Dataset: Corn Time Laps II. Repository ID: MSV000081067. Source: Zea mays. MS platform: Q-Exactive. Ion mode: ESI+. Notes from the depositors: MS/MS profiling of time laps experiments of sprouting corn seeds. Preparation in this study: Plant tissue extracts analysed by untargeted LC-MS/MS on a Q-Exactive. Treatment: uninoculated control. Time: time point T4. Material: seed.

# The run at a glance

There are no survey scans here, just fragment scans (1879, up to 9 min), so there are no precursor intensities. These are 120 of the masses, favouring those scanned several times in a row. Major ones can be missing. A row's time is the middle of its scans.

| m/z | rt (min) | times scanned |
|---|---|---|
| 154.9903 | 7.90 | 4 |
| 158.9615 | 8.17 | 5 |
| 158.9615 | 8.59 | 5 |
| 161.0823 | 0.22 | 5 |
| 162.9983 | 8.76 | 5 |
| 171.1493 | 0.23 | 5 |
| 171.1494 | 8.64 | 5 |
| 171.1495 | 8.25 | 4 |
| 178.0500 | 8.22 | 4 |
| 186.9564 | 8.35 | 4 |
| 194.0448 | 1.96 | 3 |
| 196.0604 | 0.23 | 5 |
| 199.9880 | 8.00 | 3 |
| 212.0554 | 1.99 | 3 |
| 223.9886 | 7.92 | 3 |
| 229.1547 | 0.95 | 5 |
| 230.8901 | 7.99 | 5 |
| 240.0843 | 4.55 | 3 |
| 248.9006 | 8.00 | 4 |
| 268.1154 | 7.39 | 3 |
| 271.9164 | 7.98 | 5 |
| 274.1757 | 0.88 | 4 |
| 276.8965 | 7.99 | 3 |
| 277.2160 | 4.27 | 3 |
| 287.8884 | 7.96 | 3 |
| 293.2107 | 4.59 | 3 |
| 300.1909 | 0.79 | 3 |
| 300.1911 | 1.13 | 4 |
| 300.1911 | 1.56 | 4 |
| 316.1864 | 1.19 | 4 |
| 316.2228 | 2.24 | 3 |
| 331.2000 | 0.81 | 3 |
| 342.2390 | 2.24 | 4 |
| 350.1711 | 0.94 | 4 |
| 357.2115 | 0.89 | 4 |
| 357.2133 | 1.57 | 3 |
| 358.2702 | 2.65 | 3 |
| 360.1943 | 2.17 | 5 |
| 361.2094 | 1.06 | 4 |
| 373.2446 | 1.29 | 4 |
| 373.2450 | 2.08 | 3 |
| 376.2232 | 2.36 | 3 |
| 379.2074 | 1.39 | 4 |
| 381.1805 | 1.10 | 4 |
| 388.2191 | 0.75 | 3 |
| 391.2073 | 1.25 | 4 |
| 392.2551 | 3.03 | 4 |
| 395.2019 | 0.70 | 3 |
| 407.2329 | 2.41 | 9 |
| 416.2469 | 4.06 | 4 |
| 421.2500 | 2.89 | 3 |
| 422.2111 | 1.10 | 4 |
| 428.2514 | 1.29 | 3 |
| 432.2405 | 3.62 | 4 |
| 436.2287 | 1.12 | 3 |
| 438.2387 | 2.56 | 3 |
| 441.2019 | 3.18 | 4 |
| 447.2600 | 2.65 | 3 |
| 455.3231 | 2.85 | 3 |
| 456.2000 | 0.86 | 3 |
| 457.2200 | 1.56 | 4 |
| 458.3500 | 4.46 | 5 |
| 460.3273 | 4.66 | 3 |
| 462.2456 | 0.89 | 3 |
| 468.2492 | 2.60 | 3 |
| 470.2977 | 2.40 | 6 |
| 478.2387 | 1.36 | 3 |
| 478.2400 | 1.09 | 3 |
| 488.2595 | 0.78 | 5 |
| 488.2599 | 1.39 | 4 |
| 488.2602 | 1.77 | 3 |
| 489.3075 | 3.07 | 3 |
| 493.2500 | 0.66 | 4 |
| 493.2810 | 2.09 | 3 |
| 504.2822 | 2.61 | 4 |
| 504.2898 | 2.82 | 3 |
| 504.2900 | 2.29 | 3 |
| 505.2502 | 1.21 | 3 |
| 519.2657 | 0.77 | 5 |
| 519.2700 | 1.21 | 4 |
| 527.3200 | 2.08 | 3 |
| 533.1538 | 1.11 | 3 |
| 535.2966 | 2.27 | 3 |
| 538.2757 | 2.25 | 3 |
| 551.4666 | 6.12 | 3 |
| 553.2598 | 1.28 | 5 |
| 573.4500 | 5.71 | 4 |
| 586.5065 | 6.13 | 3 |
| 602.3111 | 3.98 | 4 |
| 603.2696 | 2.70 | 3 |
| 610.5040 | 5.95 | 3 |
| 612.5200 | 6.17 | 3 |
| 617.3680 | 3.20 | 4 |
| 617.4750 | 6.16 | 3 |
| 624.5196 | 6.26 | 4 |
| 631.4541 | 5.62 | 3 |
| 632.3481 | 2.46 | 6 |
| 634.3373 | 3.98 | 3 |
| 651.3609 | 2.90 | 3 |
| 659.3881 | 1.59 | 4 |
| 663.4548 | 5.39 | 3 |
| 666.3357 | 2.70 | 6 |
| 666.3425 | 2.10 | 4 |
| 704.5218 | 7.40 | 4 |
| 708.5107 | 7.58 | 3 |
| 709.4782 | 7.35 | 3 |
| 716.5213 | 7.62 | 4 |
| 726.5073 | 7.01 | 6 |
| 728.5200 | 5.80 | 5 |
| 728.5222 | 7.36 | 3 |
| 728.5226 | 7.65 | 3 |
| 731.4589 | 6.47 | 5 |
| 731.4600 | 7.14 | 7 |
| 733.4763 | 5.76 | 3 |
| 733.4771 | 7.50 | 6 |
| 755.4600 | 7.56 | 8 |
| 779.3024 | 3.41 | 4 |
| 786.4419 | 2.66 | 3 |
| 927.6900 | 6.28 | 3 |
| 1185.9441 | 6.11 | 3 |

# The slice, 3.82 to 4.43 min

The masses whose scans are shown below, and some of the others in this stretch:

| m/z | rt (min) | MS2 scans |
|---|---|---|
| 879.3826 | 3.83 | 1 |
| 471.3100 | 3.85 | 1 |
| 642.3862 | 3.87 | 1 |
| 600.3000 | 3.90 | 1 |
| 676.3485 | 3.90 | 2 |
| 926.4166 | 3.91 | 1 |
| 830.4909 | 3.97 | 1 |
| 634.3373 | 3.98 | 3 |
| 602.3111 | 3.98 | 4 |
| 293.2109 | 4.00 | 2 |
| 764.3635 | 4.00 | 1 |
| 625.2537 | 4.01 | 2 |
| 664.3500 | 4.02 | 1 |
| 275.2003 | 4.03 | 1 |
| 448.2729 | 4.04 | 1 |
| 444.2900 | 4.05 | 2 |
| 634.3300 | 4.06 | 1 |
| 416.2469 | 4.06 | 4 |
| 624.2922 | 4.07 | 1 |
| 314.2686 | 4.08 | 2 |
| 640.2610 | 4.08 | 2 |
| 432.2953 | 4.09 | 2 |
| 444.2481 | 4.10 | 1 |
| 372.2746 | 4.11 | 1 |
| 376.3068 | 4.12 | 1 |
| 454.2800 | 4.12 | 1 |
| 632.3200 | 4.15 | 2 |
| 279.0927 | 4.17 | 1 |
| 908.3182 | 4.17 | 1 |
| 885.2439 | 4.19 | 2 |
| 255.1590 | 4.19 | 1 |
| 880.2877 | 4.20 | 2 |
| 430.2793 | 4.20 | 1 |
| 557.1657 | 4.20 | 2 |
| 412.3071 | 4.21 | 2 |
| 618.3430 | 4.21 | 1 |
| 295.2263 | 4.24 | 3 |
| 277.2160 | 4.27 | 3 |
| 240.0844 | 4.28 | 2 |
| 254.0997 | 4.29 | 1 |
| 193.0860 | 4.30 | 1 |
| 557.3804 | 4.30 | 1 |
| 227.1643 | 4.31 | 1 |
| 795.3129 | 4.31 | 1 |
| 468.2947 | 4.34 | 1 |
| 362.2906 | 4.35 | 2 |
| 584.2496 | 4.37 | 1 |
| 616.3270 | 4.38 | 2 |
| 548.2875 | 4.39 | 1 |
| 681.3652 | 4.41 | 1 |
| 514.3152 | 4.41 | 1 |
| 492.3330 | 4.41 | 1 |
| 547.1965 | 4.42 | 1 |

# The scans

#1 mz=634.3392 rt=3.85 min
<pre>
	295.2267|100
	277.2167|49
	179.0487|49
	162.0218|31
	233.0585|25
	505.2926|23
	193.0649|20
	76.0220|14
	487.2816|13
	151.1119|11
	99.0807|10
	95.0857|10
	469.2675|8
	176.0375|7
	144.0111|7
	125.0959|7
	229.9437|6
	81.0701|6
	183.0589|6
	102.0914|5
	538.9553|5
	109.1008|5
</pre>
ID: Likely formula C29H51N3O10S ([M+H]+, ion C29H52N3O10S+). Confidence 0.94. Likely class: Carboxylic acids and derivatives.
Ranked candidates for C29H51N3O10S [M+H]+:
  CCCCCC(O)C(CC(=O)CCCCCCCCC(=O)OC)SCC(NC(=O)CCC(N)C(=O)O)C(=O)NCC(=O)O (in silico), p=0.12
  CCCCCC(=O)CC(SCC(NC(=O)CCC(N)C(=O)O)C(=O)NCC(=O)O)C(O)CCCCCCCCC(=O)OC (in silico), p=0.04
  none of these, p=0.84
Peak formulas, by exact mass:
  295.2267: C18H31O3+
  277.2167: C18H29O2+
  183.0589: C8H11N2OS+
  176.0375: C6H10NO3S+
  162.0218: C5H8NO3S+
  151.1119: C10H15O+
  144.0111: C5H6NO2S+
  125.0959: C8H13O+
  109.1008: C8H13+
  102.0914: C5H12NO+
  99.0807: C6H11O+
  95.0857: C7H11+
  81.0701: C6H9+
  76.0220: C2H6NS+

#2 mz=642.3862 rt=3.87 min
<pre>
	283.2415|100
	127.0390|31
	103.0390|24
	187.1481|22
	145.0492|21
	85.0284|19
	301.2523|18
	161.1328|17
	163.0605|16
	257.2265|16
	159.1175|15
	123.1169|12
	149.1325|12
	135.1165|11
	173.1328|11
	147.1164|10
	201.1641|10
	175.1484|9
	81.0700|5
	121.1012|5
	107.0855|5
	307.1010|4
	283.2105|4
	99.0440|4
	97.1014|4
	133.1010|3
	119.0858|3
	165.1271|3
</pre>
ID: Likely formula C33H52O11 ([M+NH4]+, ion C33H56NO11+). Confidence 0.95.
Peak formulas, by exact mass:
  307.1010: C12H19O9+
  301.2523: C21H33O+
  283.2415: C21H31+
  257.2265: C19H29+
  201.1641: C15H21+
  187.1481: C14H19+
  175.1484: C13H19+
  173.1328: C13H17+
  163.0605: C6H11O5+
  161.1328: C12H17+
  159.1175: C12H15+
  149.1325: C11H17+
  147.1164: C11H15+
  145.0492: C6H9O4+
  135.1165: C10H15+
  127.0390: C6H7O3+
  123.1169: C9H15+
  121.1012: C9H13+
  107.0855: C8H11+
  103.0390: C4H7O3+
  85.0284: C4H5O2+
  81.0700: C6H9+

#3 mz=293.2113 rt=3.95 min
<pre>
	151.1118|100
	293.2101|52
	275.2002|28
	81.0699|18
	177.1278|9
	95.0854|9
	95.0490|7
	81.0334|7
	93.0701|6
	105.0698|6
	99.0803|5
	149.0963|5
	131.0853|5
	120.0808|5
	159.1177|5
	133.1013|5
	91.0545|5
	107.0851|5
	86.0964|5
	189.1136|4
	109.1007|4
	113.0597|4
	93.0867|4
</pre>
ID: Composition C18H29O3+; not identified further. Confidence 1.00.
Peak formulas, by exact mass:
  293.2101: C18H29O3+ precursor
  275.2002: C18H27O2+ (H2O lost)
  177.1278: C12H17O+
  159.1177: C12H15+
  151.1118: C10H15O+
  149.0963: C10H13O+
  133.1013: C10H13+
  131.0853: C10H11+
  113.0597: C6H9O2+
  109.1007: C8H13+
  107.0851: C8H11+
  105.0698: C8H9+
  99.0803: C6H11O+
  95.0854: C7H11+
  95.0490: C6H7O+
  93.0701: C7H9+
  91.0545: C7H7+
  81.0699: C6H9+
  81.0334: C5H5O+

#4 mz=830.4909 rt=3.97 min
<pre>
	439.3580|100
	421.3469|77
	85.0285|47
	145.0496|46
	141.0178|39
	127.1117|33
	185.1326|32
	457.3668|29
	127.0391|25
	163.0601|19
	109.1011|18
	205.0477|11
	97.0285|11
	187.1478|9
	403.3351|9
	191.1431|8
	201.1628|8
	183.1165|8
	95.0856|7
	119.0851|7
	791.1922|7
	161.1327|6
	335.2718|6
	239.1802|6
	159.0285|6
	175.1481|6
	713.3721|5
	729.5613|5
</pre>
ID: Likely formula C42H68O15 ([M+NH4]+, ion C42H72NO15+). Confidence 0.92. Likely class: Steroids and steroid derivatives.
Peak formulas, by exact mass:
  713.3721: C36H57O14+
  457.3668: C30H49O3+
  439.3580: C30H47O2+
  421.3469: C30H45O+
  403.3351: C30H43+
  335.2718: C25H35+
  239.1802: C18H23+
  201.1628: C15H21+
  191.1431: C13H19O+
  187.1478: C14H19+
  185.1326: C14H17+
  183.1165: C14H15+
  175.1481: C13H19+
  163.0601: C6H11O5+
  161.1327: C12H17+
  159.0285: C6H7O5+
  145.0496: C6H9O4+
  141.0178: C6H5O4+
  127.1117: C8H15O+
  127.0391: C6H7O3+
  119.0851: C9H11+
  109.1011: C8H13+
  97.0285: C5H5O2+
  95.0856: C7H11+
  85.0285: C4H5O2+

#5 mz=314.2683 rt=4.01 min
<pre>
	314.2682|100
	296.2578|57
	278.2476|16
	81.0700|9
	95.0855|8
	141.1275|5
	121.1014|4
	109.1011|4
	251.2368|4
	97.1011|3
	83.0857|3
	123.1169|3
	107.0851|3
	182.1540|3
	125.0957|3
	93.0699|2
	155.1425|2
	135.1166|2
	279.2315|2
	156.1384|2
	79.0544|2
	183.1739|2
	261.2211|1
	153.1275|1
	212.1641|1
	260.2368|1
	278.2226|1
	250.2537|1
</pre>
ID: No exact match. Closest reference: FA 18:2;O ([M+H]+ 297.2424), shifted by +17.0265 (+H3N). Ion formula C18H36NO3+. The link is tentative.
Peak formulas, by exact mass:
  314.2682: C18H36NO3+ precursor
  296.2578: C18H34NO2+ (H2O lost)
  279.2315: C18H31O2+ (H2O + NH3 lost)
  278.2476: C18H32NO+ (2 H2O lost)
  261.2211: C18H29O+ (2 H2O + NH3 lost)
  260.2368: C18H30N+ (3 H2O lost)
  251.2368: C17H31O+ (CH5NO2 lost)
  250.2537: C17H32N+ (CH2O2 + H2O lost)
  212.1641: C12H22NO2+
  182.1540: C11H20NO+
  156.1384: C9H18NO+
  153.1275: C10H17O+
  135.1166: C10H15+
  123.1169: C9H15+
  121.1014: C9H13+
  109.1011: C8H13+
  107.0851: C8H11+
  97.1011: C7H13+
  95.0855: C7H11+
  93.0699: C7H9+
  83.0857: C6H11+
  81.0700: C6H9+
  79.0544: C6H7+

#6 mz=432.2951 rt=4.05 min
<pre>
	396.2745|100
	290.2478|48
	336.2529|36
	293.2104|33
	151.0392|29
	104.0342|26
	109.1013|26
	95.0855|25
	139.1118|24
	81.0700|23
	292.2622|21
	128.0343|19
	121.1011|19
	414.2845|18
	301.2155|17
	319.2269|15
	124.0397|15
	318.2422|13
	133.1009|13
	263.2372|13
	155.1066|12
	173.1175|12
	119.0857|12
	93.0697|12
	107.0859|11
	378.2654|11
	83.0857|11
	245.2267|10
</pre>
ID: Tentatively 4-acetyloxy-2-amino-3,5,14-trihydroxyicos-6-enoic acid, CCCCCCC(O)CCCCCCC=CC(O)C(OC(C)=O)C(O)C(N)C(=O)O or a related isomer (C22H41NO7, [M+H]+). Confidence 0.65.
Peak formulas, by exact mass:
  414.2845: C22H40NO6+ (H2O lost)
  396.2745: C22H38NO5+ (2 H2O lost)
  378.2654: C22H36NO4+ (3 H2O lost)
  336.2529: C20H34NO3+
  319.2269: C20H31O3+
  318.2422: C20H32NO2+
  301.2155: C20H29O2+
  292.2622: C19H34NO+
  290.2478: C19H32NO+
  263.2372: C18H31O+
  173.1175: C9H17O3+
  155.1066: C9H15O2+
  151.0392: C8H7O3+
  139.1118: C9H15O+
  133.1009: C10H13+
  128.0343: C5H6NO3+
  124.0397: C6H6NO2+
  121.1011: C9H13+
  119.0857: C9H11+
  109.1013: C8H13+
  107.0859: C8H11+
  104.0342: C3H6NO3+
  95.0855: C7H11+
  93.0697: C7H9+
  83.0857: C6H11+
  81.0700: C6H9+

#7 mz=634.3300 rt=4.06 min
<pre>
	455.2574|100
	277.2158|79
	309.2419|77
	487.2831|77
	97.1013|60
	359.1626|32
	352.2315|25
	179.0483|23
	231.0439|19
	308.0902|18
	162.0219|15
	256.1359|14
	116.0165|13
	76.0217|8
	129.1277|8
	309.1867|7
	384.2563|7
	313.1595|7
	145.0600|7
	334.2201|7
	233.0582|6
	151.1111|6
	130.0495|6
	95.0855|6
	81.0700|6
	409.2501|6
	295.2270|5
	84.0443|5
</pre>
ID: Fragments with one fitting formula: 145.0600 C5H9N2O3+, 130.0495 C5H8NO3+, 129.1277 C8H17O+, 97.1013 C7H13+, 95.0855 C7H11+, 84.0443 C4H6NO+, 81.0700 C6H9+.

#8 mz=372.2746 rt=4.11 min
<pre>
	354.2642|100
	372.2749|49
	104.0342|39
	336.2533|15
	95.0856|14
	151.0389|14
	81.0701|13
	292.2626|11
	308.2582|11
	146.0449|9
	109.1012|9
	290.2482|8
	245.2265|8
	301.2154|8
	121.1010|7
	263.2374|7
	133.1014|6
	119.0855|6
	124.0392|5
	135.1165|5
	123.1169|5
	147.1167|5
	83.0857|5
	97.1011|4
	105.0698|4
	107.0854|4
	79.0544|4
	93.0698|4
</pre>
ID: Composition C20H38NO5+; not identified further. Confidence 1.00.
Peak formulas, by exact mass:
  372.2749: C20H38NO5+ precursor
  354.2642: C20H36NO4+ (H2O lost)
  336.2533: C20H34NO3+ (2 H2O lost)
  308.2582: C19H34NO2+ (CH2O2 + H2O lost)
  301.2154: C20H29O2+
  292.2626: C19H34NO+ (CH4O4 lost)
  290.2482: C19H32NO+
  263.2374: C18H31O+
  245.2265: C18H29+
  151.0389: C8H7O3+
  147.1167: C11H15+
  146.0449: C5H8NO4+
  135.1165: C10H15+
  133.1014: C10H13+
  124.0392: C6H6NO2+
  123.1169: C9H15+
  121.1010: C9H13+
  119.0855: C9H11+
  109.1012: C8H13+
  107.0854: C8H11+
  105.0698: C8H9+
  104.0342: C3H6NO3+
  97.1011: C7H13+
  95.0856: C7H11+
  93.0698: C7H9+
  83.0857: C6H11+
  81.0701: C6H9+
  79.0544: C6H7+

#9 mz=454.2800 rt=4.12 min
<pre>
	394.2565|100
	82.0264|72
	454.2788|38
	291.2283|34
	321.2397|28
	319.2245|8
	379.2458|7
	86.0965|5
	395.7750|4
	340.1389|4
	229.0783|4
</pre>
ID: Appears at about the same time as scan 6, and the two masses fit one molecule, C22H41NO7, as [M+H]+ there and [M+Na]+ here. Going by this scan only: Tentatively Sphingofungin C, CCCCCCC(O)CCCCCCC=CC(OC(C)=O)C(O)C(O)C(N)C(=O)O or a related isomer (C22H41NO7, [M+Na]+). Confidence 0.51. Likely class: Fatty Acyls.
Ranked candidates for C22H41NO7 [M+Na]+:
  Sphingofungin C, CCCCCCC(O)CCCCCCC=CC(OC(C)=O)C(O)C(O)C(N)C(=O)O, p=0.39
  4-acetyloxy-2-amino-3,5,14-trihydroxyicos-6-enoic acid, CCCCCCC(O)CCCCCCC=CC(O)C(OC(C)=O)C(O)C(N)C(=O)O, p=0.06
  none of these, p=0.55
Peak formulas, by exact mass:
  454.2788: C22H41NNaO7+ precursor
  394.2565: C20H37NNaO5+ (C2H4O2 lost)
  379.2458: C20H36NaO5+ (C2H5NO2 lost)
  321.2397: C18H34NaO3+
  319.2245: C18H32NaO3+
  291.2283: C17H32NaO2+
  86.0965: C5H12N+
  82.0264: C2H5NNaO+

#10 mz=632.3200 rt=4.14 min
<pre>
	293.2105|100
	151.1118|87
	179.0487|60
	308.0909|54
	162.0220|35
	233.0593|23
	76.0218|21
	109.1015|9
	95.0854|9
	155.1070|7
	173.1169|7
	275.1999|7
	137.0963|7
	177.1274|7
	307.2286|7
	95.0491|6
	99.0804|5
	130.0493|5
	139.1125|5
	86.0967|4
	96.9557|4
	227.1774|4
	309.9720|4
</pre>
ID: Composition C29H50N3O10S+; not identified further. Confidence 0.96. Likely class: Carboxylic acids and derivatives.
Peak formulas, by exact mass:
  293.2105: C18H29O3+
  275.1999: C18H27O2+
  177.1274: C12H17O+
  173.1169: C9H17O3+
  162.0220: C5H8NO3S+
  155.1070: C9H15O2+
  151.1118: C10H15O+
  139.1125: C9H15O+
  137.0963: C9H13O+
  130.0493: C5H8NO3+
  109.1015: C8H13+
  99.0804: C6H11O+
  95.0854: C7H11+
  95.0491: C6H7O+
  86.0967: C5H12N+
  76.0218: C2H6NS+

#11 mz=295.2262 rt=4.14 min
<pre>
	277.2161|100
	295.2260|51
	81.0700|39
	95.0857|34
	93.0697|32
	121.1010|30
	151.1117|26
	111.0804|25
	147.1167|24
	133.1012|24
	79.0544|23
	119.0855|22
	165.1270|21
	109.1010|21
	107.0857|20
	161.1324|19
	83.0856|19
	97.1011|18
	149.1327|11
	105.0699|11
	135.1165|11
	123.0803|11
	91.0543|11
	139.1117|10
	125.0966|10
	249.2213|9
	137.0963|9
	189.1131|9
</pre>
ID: Composition C18H31O3+; not identified further. Confidence 1.00.
Peak formulas, by exact mass:
  295.2260: C18H31O3+ precursor
  277.2161: C18H29O2+ (H2O lost)
  249.2213: C17H29O+ (CH2O2 lost)
  165.1270: C11H17O+
  161.1324: C12H17+
  151.1117: C10H15O+
  149.1327: C11H17+
  147.1167: C11H15+
  139.1117: C9H15O+
  137.0963: C9H13O+
  135.1165: C10H15+
  133.1012: C10H13+
  125.0966: C8H13O+
  123.0803: C8H11O+
  121.1010: C9H13+
  119.0855: C9H11+
  111.0804: C7H11O+
  109.1010: C8H13+
  107.0857: C8H11+
  105.0699: C8H9+
  97.1011: C7H13+
  95.0857: C7H11+
  93.0697: C7H9+
  91.0543: C7H7+
  83.0856: C6H11+
  81.0700: C6H9+
  79.0544: C6H7+

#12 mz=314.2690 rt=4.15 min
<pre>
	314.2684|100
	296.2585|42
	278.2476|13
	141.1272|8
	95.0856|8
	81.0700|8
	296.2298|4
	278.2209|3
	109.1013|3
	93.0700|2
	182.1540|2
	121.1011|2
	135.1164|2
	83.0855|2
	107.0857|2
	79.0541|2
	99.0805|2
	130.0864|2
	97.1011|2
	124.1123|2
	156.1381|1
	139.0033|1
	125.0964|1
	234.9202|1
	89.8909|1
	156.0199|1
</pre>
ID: Composition C18H36NO3+; not identified further. Confidence 0.99.
Peak formulas, by exact mass:
  314.2684: C18H36NO3+ precursor
  296.2585: C18H34NO2+ (H2O lost)
  278.2476: C18H32NO+ (2 H2O lost)
  182.1540: C11H20NO+
  141.1272: C9H17O+
  135.1164: C10H15+
  121.1011: C9H13+
  109.1013: C8H13+
  107.0857: C8H11+
  99.0805: C6H11O+
  95.0856: C7H11+
  93.0700: C7H9+
  83.0855: C6H11+
  81.0700: C6H9+
  79.0541: C6H7+

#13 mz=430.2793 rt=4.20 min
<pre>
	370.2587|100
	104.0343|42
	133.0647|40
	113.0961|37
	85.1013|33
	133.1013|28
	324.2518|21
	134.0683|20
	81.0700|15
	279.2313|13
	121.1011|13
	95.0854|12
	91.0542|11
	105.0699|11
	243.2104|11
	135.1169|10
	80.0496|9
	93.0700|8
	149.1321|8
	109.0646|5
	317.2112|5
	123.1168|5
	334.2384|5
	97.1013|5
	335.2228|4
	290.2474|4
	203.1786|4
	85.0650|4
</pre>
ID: Likely formula C22H39NO7 ([M+H]+, ion C22H40NO7+). Confidence 0.90.
Ranked candidates for C22H39NO7 [M+H]+:
  CCCCCCC(=O)CCCCCCC=CC(OC(C)=O)C(O)C(O)C(N)C(=O)O (in silico), p=0.11
  CCCCCCC(=O)CCCCCCC=CC(O)C(OC(C)=O)C(O)C(N)C(=O)O (in silico), p=0.04
  none of these, p=0.85
Peak formulas, by exact mass:
  370.2587: C20H36NO5+ (C2H4O2 lost)
  335.2228: C20H31O4+
  334.2384: C20H32NO3+
  324.2518: C19H34NO3+
  317.2112: C20H29O3+
  290.2474: C19H32NO+
  279.2313: C18H31O2+
  203.1786: C15H23+
  149.1321: C11H17+
  135.1169: C10H15+
  133.1013: C10H13+
  133.0647: C9H9O+
  123.1168: C9H15+
  121.1011: C9H13+
  113.0961: C7H13O+
  109.0646: C7H9O+
  105.0699: C8H9+
  104.0343: C3H6NO3+
  97.1013: C7H13+
  95.0854: C7H11+
  93.0700: C7H9+
  91.0542: C7H7+
  85.1013: C6H13+
  81.0700: C6H9+
  80.0496: C5H6N+

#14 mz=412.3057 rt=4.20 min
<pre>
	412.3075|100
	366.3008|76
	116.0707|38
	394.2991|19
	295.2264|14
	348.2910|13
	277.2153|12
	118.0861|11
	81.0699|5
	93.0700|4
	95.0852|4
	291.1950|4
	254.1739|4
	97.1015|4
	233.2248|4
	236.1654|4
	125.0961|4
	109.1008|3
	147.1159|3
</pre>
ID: Likely formula C23H41NO5 ([M+H]+, ion C23H42NO5+). Confidence 0.85. Likely class: Carboxylic acids and derivatives.
Peak formulas, by exact mass:
  412.3075: C23H42NO5+ precursor
  366.3008: C22H40NO3+ (CH2O2 lost)
  348.2910: C22H38NO2+ (CH2O2 + H2O lost)
  295.2264: C18H31O3+
  277.2153: C18H29O2+
  254.1739: C14H24NO3+
  236.1654: C14H22NO2+
  125.0961: C8H13O+
  118.0861: C5H12NO2+
  116.0707: C5H10NO2+
  109.1008: C8H13+
  97.1015: C7H13+
  95.0852: C7H11+
  93.0700: C7H9+
  81.0699: C6H9+

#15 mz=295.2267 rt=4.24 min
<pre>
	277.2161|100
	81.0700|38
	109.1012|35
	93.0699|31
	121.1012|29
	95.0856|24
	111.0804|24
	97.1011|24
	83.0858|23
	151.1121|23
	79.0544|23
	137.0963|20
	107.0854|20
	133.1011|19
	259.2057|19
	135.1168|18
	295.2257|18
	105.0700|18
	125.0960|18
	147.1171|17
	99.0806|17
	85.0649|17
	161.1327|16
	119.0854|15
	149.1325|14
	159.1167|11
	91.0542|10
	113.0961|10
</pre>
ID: Composition C18H31O3+; not identified further. Confidence 1.00.
Peak formulas, by exact mass:
  295.2257: C18H31O3+ precursor
  277.2161: C18H29O2+ (H2O lost)
  259.2057: C18H27O+ (2 H2O lost)
  161.1327: C12H17+
  159.1167: C12H15+
  151.1121: C10H15O+
  149.1325: C11H17+
  147.1171: C11H15+
  137.0963: C9H13O+
  135.1168: C10H15+
  133.1011: C10H13+
  125.0960: C8H13O+
  121.1012: C9H13+
  119.0854: C9H11+
  113.0961: C7H13O+
  111.0804: C7H11O+
  109.1012: C8H13+
  107.0854: C8H11+
  105.0700: C8H9+
  99.0806: C6H11O+
  97.1011: C7H13+
  95.0856: C7H11+
  93.0699: C7H9+
  91.0542: C7H7+
  85.0649: C5H9O+
  83.0858: C6H11+
  81.0700: C6H9+
  79.0544: C6H7+

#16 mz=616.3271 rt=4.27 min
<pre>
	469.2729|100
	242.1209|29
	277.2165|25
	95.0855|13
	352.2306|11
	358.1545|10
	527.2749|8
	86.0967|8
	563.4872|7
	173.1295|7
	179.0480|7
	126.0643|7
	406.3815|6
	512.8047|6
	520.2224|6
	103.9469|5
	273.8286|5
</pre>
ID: Ion formula probably C29H50N3O9S+. This scan alone may not settle the call. Confidence 0.69.
Peak formulas, by exact mass:
  358.1545: C13H28NO8S+
  352.2306: C20H34NO2S+
  277.2165: C18H29O2+
  242.1209: C12H20NO2S+
  179.0480: C5H11N2O3S+
  173.1295: C8H17N2O2+
  95.0855: C7H11+
  86.0967: C5H12N+

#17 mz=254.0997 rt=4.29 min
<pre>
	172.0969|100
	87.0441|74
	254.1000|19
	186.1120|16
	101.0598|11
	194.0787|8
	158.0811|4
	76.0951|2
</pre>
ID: Tentatively 2-[acetyl(2-acetyloxyethyl)amino]ethyl acetate, CC(=O)OCCN(CCOC(C)=O)C(C)=O (C10H17NO5, [M+Na]+). Confidence 0.65.
Ranked candidates for C10H17NO5 [M+Na]+:
  2-[acetyl(2-acetyloxyethyl)amino]ethyl acetate, CC(=O)OCCN(CCOC(C)=O)C(C)=O, p=0.65
  none of these, p=0.35
Peak formulas, by exact mass:
  254.1000: C10H17NNaO5+ precursor
  194.0787: C8H13NNaO3+ (C2H4O2 lost)
  186.1120: C9H16NO3+ (CHNaO2 lost)
  172.0969: C8H14NO3+ (C2H3NaO2 lost)
  158.0811: C7H12NO3+ (C3H5NaO2 lost)
  101.0598: C5H9O2+
  87.0441: C4H7O2+

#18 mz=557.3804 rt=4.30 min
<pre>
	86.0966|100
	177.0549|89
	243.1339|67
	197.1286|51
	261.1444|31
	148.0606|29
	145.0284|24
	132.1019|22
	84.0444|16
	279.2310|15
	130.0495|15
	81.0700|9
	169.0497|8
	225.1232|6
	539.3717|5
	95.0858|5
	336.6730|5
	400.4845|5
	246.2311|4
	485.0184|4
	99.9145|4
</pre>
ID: Fragments with one fitting formula: 130.0495 C5H8NO3+, 86.0966 C5H12N+, 84.0444 C4H6NO+, 81.0700 C6H9+. Possible markers: 86.0966 (leucine or isoleucine immonium), 84.0444 (glutamate or glutamine fragment).

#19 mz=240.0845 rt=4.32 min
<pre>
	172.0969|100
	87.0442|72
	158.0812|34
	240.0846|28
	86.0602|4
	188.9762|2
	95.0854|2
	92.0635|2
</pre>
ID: Likely formula C9H15NO5 ([M+Na]+, ion C9H15NNaO5+). Confidence 0.91. Likely class: Carboxylic acids and derivatives. This ion alone may not settle the call.
Peak formulas, by exact mass:
  240.0846: C9H15NNaO5+ precursor
  172.0969: C8H14NO3+ (CHNaO2 lost)
  158.0812: C7H12NO3+ (C2H3NaO2 lost)
  87.0442: C4H7O2+

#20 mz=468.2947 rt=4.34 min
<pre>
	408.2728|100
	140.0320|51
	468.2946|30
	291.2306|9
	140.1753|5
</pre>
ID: Ion formula probably C23H43NNaO7+. This ion alone may not settle the call. Confidence 0.57.
Peak formulas, by exact mass:
  468.2946: C23H43NNaO7+ precursor
  408.2728: C21H39NNaO5+ (C2H4O2 lost)
  140.0320: C4H7NNaO3+

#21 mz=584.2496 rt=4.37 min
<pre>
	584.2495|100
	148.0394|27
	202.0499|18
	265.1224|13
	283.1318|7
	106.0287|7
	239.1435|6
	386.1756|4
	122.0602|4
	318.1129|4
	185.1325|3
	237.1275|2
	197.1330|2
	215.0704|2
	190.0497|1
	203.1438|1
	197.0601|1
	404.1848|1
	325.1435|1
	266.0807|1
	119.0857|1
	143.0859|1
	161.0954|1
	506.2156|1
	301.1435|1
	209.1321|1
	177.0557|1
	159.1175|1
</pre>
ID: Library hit: Pyripyropene A; C31H37NO10; [M+H]+; CC(=O)OCC1(C)C(OC(C)=O)CCC2(C)C1CC(OC(C)=O)C1(C)Oc3cc(-c4cccnc4)oc(=O)c3C(O)C21. Regioisomers cannot be ruled out by MS2. (Steroids and steroid derivatives).
Peak formulas, by exact mass:
  584.2495: C31H38NO10+ precursor
  404.1848: C25H26NO4+
  386.1756: C25H24NO3+
  325.1435: C20H21O4+
  318.1129: C20H16NO3+
  283.1318: C18H19O3+
  266.0807: C16H12NO3+
  265.1224: C18H17O2+
  239.1435: C17H19O+
  237.1275: C17H17O+
  215.0704: C13H11O3+
  209.1321: C16H17+
  203.1438: C14H19O+
  202.0499: C11H8NO3+
  197.1330: C15H17+
  197.0601: C13H9O2+
  190.0497: C10H8NO3+
  185.1325: C14H17+
  161.0954: C11H13O+
  159.1175: C12H15+
  148.0394: C8H6NO2+
  143.0859: C11H11+
  122.0602: C7H8NO+
  119.0857: C9H11+
  106.0287: C6H4NO+

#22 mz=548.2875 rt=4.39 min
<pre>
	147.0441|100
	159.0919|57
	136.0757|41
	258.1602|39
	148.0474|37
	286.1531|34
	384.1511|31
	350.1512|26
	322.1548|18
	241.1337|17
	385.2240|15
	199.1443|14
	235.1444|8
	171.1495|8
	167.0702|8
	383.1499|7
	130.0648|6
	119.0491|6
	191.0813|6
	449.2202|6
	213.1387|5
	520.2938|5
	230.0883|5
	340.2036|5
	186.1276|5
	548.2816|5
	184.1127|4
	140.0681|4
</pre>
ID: Ion formula probably C30H38N5O5+. Confidence 0.59. Likely class: Carboxylic acids and derivatives.
Peak formulas, by exact mass:
  548.2816: C30H38N5O5+ precursor
  520.2938: C29H38N5O4+ (CO lost)
  449.2202: C25H29N4O4+ (C5H9NO lost)
  385.2240: C21H29N4O3+
  350.1512: C20H20N3O3+
  322.1548: C19H20N3O2+
  286.1531: C13H22N2O5+•
  258.1602: C15H20N3O+
  241.1337: C15H17N2O+
  235.1444: C13H19N2O2+
  230.0883: C7H12N5O4+
  213.1387: C14H17N2+
  199.1443: C10H19N2O2+
  191.0813: C10H11N2O2+
  186.1276: C13H16N+
  184.1127: C13H14N+
  171.1495: C9H19N2O+
  167.0702: C9H11O3+
  159.0919: C10H11N2+
  147.0441: C9H7O2+
  136.0757: C8H10NO+
  130.0648: C9H8N+
  119.0491: C8H7O+

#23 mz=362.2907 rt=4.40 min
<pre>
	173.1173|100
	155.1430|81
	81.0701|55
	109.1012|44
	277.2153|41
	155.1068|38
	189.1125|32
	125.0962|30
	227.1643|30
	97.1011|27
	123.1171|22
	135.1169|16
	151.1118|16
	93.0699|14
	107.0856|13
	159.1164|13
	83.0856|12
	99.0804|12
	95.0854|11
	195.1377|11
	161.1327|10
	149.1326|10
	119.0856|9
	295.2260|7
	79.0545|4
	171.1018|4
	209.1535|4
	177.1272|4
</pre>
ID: A weak lead: FA 19:1;O3, C19H36O5, [M+NH4]+. Confidence 0.69.
Peak formulas, by exact mass:
  295.2260: C18H31O3+
  277.2153: C18H29O2+
  195.1377: C12H19O2+
  189.1125: C9H17O4+
  173.1173: C9H17O3+
  171.1018: C9H15O3+
  161.1327: C12H17+
  159.1164: C12H15+
  155.1430: C10H19O+
  155.1068: C9H15O2+
  151.1118: C10H15O+
  149.1326: C11H17+
  135.1169: C10H15+
  125.0962: C8H13O+
  123.1171: C9H15+
  119.0856: C9H11+
  109.1012: C8H13+
  107.0856: C8H11+
  99.0804: C6H11O+
  97.1011: C7H13+
  95.0854: C7H11+
  93.0699: C7H9+
  83.0856: C6H11+
  81.0701: C6H9+
  79.0545: C6H7+

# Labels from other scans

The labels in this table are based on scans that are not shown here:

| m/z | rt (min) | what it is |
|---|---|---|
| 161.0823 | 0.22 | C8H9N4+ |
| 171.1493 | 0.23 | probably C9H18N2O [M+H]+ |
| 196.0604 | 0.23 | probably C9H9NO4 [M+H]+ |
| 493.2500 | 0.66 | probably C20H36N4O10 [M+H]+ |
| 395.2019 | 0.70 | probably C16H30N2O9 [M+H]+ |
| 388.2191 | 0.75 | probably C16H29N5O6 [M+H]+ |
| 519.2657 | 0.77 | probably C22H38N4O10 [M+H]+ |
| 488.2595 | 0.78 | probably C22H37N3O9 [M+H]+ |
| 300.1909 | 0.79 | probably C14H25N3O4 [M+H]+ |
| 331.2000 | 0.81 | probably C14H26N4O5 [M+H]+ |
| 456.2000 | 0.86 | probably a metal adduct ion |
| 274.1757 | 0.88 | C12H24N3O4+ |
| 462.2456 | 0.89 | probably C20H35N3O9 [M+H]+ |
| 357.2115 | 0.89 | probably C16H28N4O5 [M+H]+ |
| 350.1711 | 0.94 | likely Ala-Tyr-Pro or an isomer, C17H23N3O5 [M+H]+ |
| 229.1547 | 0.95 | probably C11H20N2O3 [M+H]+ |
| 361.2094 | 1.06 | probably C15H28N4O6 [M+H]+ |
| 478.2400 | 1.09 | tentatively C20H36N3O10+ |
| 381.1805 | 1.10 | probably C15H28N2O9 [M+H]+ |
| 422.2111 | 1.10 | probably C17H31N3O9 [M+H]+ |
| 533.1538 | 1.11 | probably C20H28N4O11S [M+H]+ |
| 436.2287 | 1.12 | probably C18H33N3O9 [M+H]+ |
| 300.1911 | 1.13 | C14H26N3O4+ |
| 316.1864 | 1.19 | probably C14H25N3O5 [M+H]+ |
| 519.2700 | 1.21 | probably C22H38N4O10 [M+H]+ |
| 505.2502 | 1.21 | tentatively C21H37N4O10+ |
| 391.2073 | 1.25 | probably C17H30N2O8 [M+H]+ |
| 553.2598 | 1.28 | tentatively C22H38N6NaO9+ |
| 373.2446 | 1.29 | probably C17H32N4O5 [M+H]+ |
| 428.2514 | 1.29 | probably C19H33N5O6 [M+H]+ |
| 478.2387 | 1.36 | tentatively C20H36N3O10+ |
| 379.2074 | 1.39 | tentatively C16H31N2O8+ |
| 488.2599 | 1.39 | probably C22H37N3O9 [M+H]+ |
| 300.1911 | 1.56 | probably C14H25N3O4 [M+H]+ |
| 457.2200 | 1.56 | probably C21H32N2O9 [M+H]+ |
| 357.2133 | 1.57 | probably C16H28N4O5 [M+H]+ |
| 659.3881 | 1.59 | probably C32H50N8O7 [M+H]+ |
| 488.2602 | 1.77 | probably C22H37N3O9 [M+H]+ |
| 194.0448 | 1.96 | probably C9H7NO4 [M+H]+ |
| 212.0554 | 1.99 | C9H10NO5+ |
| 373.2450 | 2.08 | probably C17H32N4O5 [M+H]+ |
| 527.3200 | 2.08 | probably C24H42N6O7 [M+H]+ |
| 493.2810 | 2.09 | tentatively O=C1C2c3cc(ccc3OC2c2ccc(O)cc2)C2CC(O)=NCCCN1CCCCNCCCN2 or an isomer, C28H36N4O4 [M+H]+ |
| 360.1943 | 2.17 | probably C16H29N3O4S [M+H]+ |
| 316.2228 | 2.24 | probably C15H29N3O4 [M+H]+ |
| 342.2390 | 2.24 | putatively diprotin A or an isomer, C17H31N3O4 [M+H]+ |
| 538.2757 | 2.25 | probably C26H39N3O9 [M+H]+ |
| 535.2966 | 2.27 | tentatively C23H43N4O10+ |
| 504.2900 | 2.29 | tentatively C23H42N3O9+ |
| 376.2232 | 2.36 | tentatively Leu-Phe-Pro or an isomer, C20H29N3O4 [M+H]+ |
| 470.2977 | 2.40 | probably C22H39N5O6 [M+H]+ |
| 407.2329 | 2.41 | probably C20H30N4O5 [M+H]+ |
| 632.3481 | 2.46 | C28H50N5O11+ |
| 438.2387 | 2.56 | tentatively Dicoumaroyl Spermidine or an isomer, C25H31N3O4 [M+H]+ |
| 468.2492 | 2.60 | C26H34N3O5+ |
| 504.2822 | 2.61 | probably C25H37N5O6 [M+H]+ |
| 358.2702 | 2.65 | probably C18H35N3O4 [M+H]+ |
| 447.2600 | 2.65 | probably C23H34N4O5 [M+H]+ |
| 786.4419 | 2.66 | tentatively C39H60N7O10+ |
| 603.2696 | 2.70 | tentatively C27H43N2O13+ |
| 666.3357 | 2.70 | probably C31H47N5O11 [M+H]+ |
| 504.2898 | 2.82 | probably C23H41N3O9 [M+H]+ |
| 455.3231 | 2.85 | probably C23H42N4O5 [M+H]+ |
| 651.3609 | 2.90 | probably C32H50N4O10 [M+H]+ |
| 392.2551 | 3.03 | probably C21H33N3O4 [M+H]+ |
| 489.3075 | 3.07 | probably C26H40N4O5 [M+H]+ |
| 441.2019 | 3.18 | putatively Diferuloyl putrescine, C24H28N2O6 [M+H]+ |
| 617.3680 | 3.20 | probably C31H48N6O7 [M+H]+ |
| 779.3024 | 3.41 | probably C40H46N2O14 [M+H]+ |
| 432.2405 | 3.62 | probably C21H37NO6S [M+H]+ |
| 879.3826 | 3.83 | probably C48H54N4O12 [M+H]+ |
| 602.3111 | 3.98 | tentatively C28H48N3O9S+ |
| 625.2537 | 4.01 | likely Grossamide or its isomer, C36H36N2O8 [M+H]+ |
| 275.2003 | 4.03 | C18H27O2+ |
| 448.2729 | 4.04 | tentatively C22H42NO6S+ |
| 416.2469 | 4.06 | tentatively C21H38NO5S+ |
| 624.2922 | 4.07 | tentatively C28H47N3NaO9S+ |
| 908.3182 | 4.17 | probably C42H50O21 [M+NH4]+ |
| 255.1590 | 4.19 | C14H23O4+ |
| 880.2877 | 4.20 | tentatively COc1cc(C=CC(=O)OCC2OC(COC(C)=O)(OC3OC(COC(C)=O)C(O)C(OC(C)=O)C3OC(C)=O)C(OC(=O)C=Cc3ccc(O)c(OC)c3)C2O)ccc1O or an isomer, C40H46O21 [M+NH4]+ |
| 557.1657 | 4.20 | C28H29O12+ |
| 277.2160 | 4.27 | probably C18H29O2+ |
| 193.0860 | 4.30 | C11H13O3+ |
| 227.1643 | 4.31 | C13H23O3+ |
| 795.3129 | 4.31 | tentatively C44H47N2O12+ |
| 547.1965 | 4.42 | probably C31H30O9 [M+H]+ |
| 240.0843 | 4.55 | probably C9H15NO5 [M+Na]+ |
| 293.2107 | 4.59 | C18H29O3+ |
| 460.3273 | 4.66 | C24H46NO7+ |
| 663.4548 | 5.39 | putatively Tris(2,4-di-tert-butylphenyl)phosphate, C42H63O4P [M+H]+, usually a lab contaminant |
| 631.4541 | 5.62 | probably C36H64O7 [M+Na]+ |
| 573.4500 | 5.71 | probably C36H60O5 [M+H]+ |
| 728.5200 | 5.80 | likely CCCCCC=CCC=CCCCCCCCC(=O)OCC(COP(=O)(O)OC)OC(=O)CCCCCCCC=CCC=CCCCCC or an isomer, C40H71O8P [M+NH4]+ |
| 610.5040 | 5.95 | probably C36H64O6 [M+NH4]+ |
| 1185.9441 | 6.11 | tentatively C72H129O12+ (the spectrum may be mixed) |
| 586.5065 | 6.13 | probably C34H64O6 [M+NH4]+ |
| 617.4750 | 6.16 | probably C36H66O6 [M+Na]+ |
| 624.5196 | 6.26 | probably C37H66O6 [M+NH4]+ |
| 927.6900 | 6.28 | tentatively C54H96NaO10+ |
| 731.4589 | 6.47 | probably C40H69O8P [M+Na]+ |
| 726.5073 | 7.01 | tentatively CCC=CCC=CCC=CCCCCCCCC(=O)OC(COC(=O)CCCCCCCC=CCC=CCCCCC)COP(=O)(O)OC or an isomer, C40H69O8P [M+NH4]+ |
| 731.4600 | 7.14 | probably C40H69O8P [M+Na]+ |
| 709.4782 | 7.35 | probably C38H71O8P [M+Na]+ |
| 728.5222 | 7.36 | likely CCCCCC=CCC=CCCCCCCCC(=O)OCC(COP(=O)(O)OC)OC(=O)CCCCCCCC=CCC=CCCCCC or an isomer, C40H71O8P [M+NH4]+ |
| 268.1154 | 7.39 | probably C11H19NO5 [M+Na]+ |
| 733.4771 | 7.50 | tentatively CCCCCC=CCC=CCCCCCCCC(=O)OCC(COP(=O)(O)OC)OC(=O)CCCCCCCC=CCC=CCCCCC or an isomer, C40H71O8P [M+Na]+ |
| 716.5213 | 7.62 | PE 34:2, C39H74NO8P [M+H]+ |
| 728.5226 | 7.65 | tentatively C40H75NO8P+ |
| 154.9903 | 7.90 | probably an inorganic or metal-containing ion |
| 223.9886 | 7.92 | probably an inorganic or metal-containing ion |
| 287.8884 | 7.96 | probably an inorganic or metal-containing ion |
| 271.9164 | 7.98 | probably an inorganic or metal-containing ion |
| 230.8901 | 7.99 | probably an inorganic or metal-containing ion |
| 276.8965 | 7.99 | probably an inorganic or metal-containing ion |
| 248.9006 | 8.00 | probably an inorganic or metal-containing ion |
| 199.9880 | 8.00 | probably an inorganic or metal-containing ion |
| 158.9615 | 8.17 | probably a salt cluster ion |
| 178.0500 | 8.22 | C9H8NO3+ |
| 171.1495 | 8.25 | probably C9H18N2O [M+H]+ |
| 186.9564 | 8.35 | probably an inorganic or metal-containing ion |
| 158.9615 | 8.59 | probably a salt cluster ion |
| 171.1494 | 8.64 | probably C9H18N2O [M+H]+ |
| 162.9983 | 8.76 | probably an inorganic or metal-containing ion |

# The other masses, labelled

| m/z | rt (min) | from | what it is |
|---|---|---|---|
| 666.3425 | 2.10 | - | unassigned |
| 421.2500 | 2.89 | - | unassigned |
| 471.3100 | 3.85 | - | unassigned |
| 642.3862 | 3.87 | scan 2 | probably C33H52O11 [M+NH4]+ |
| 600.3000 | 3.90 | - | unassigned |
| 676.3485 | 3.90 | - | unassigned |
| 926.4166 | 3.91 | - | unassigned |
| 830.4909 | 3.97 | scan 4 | probably C42H68O15 [M+NH4]+ |
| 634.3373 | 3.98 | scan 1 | probably C29H51N3O10S [M+H]+ |
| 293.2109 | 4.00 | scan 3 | C18H29O3+ |
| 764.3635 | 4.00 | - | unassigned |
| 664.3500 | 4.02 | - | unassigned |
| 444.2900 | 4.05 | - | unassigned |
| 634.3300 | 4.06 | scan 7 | unassigned |
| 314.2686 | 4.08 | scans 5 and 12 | C18H36NO3+ |
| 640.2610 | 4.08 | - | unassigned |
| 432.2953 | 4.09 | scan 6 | tentatively 4-acetyloxy-2-amino-3,5,14-trihydroxyicos-6-enoic acid or an isomer, C22H41NO7 [M+H]+ |
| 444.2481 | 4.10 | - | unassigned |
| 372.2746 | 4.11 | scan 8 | C20H38NO5+ |
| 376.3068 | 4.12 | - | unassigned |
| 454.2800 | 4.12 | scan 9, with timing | tentatively Sphingofungin C or an isomer, C22H41NO7 [M+Na]+, though it may just be [M+Na]+ of the molecule that gives 432.2953 (C22H41NO7) |
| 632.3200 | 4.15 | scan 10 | C29H50N3O10S+ |
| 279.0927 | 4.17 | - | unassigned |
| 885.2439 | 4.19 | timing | probably [M+Na]+ of the molecule that gives 880.2877 (C40H46O21) |
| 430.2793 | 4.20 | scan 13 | probably C22H39NO7 [M+H]+ |
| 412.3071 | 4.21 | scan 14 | probably C23H41NO5 [M+H]+ |
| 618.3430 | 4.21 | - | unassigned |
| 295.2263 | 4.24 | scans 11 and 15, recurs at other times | C18H31O3+ (perhaps background, or a peak's tail) |
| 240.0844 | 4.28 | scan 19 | probably C9H15NO5 [M+Na]+ |
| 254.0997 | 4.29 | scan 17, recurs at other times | tentatively 2-[acetyl(2-acetyloxyethyl)amino]ethyl acetate, C10H17NO5 [M+Na]+, usually a lab contaminant (perhaps background, or a peak's tail) |
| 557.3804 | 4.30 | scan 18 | unassigned |
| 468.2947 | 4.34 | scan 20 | tentatively C23H43NNaO7+ |
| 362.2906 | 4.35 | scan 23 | tentatively FA 19:1;O3, C19H36O5 [M+NH4]+ |
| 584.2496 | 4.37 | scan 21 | putatively Pyripyropene A, C31H37NO10 [M+H]+ |
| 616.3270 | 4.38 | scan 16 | tentatively C29H50N3O9S+ |
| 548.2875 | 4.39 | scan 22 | tentatively C30H38N5O5+ |
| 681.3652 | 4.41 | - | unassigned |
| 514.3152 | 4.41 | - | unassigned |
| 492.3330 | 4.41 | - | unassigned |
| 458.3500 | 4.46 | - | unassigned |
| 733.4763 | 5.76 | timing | probably [M+Na]+ of the molecule that gives 728.5200 (C40H71O8P) |
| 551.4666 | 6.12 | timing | probably [M+H-H2O]+ of the molecule that gives 586.5065 (C34H64O6) |
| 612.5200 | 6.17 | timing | probably [M+NH4]+ of the molecule that gives 617.4750 (C36H66O6) |
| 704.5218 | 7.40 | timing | probably [M+NH4]+ of the molecule that gives 709.4782 (C38H71O8P) |
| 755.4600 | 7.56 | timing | probably [M+2Na-H]+ of the molecule that gives 733.4771 (C40H71O8P) |
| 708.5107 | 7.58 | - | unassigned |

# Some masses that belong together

- At 4.20 min, 2 masses probably come from one molecule, tentatively COc1cc(C=CC(=O)OCC2OC(COC(C)=O)(OC3OC(COC(C)=O)C(O)C(OC(C)=O)C3OC(C)=O)C(OC(=O)C=Cc3ccc(O)c(OC)c3)C2O)ccc1O or an isomer (C40H46O21): 880.2877 [M+NH4]+ and 885.2439 [M+Na]+.
- At 5.80 min, 2 masses probably come from one molecule, likely CCCCCC=CCC=CCCCCCCCC(=O)OCC(COP(=O)(O)OC)OC(=O)CCCCCCCC=CCC=CCCCCC or an isomer (C40H71O8P): 728.5200 [M+NH4]+ and 733.4763 [M+Na]+.
- At 6.13 min, 2 masses probably come from one molecule, C34H64O6: 586.5065 [M+NH4]+ and 551.4666 [M+H-H2O]+.
- At 6.16 min, 2 masses probably come from one molecule, C36H66O6: 617.4750 [M+Na]+ and 612.5200 [M+NH4]+.
- At 7.35 min, 2 masses probably come from one molecule, C38H71O8P: 709.4782 [M+Na]+ and 704.5218 [M+NH4]+.
- At 7.50 min, 2 masses probably come from one molecule, tentatively CCCCCC=CCC=CCCCCCCCC(=O)OCC(COP(=O)(O)OC)OC(=O)CCCCCCCC=CCC=CCCCCC or an isomer (C40H71O8P): 733.4771 [M+Na]+ and 755.4600 [M+2Na-H]+.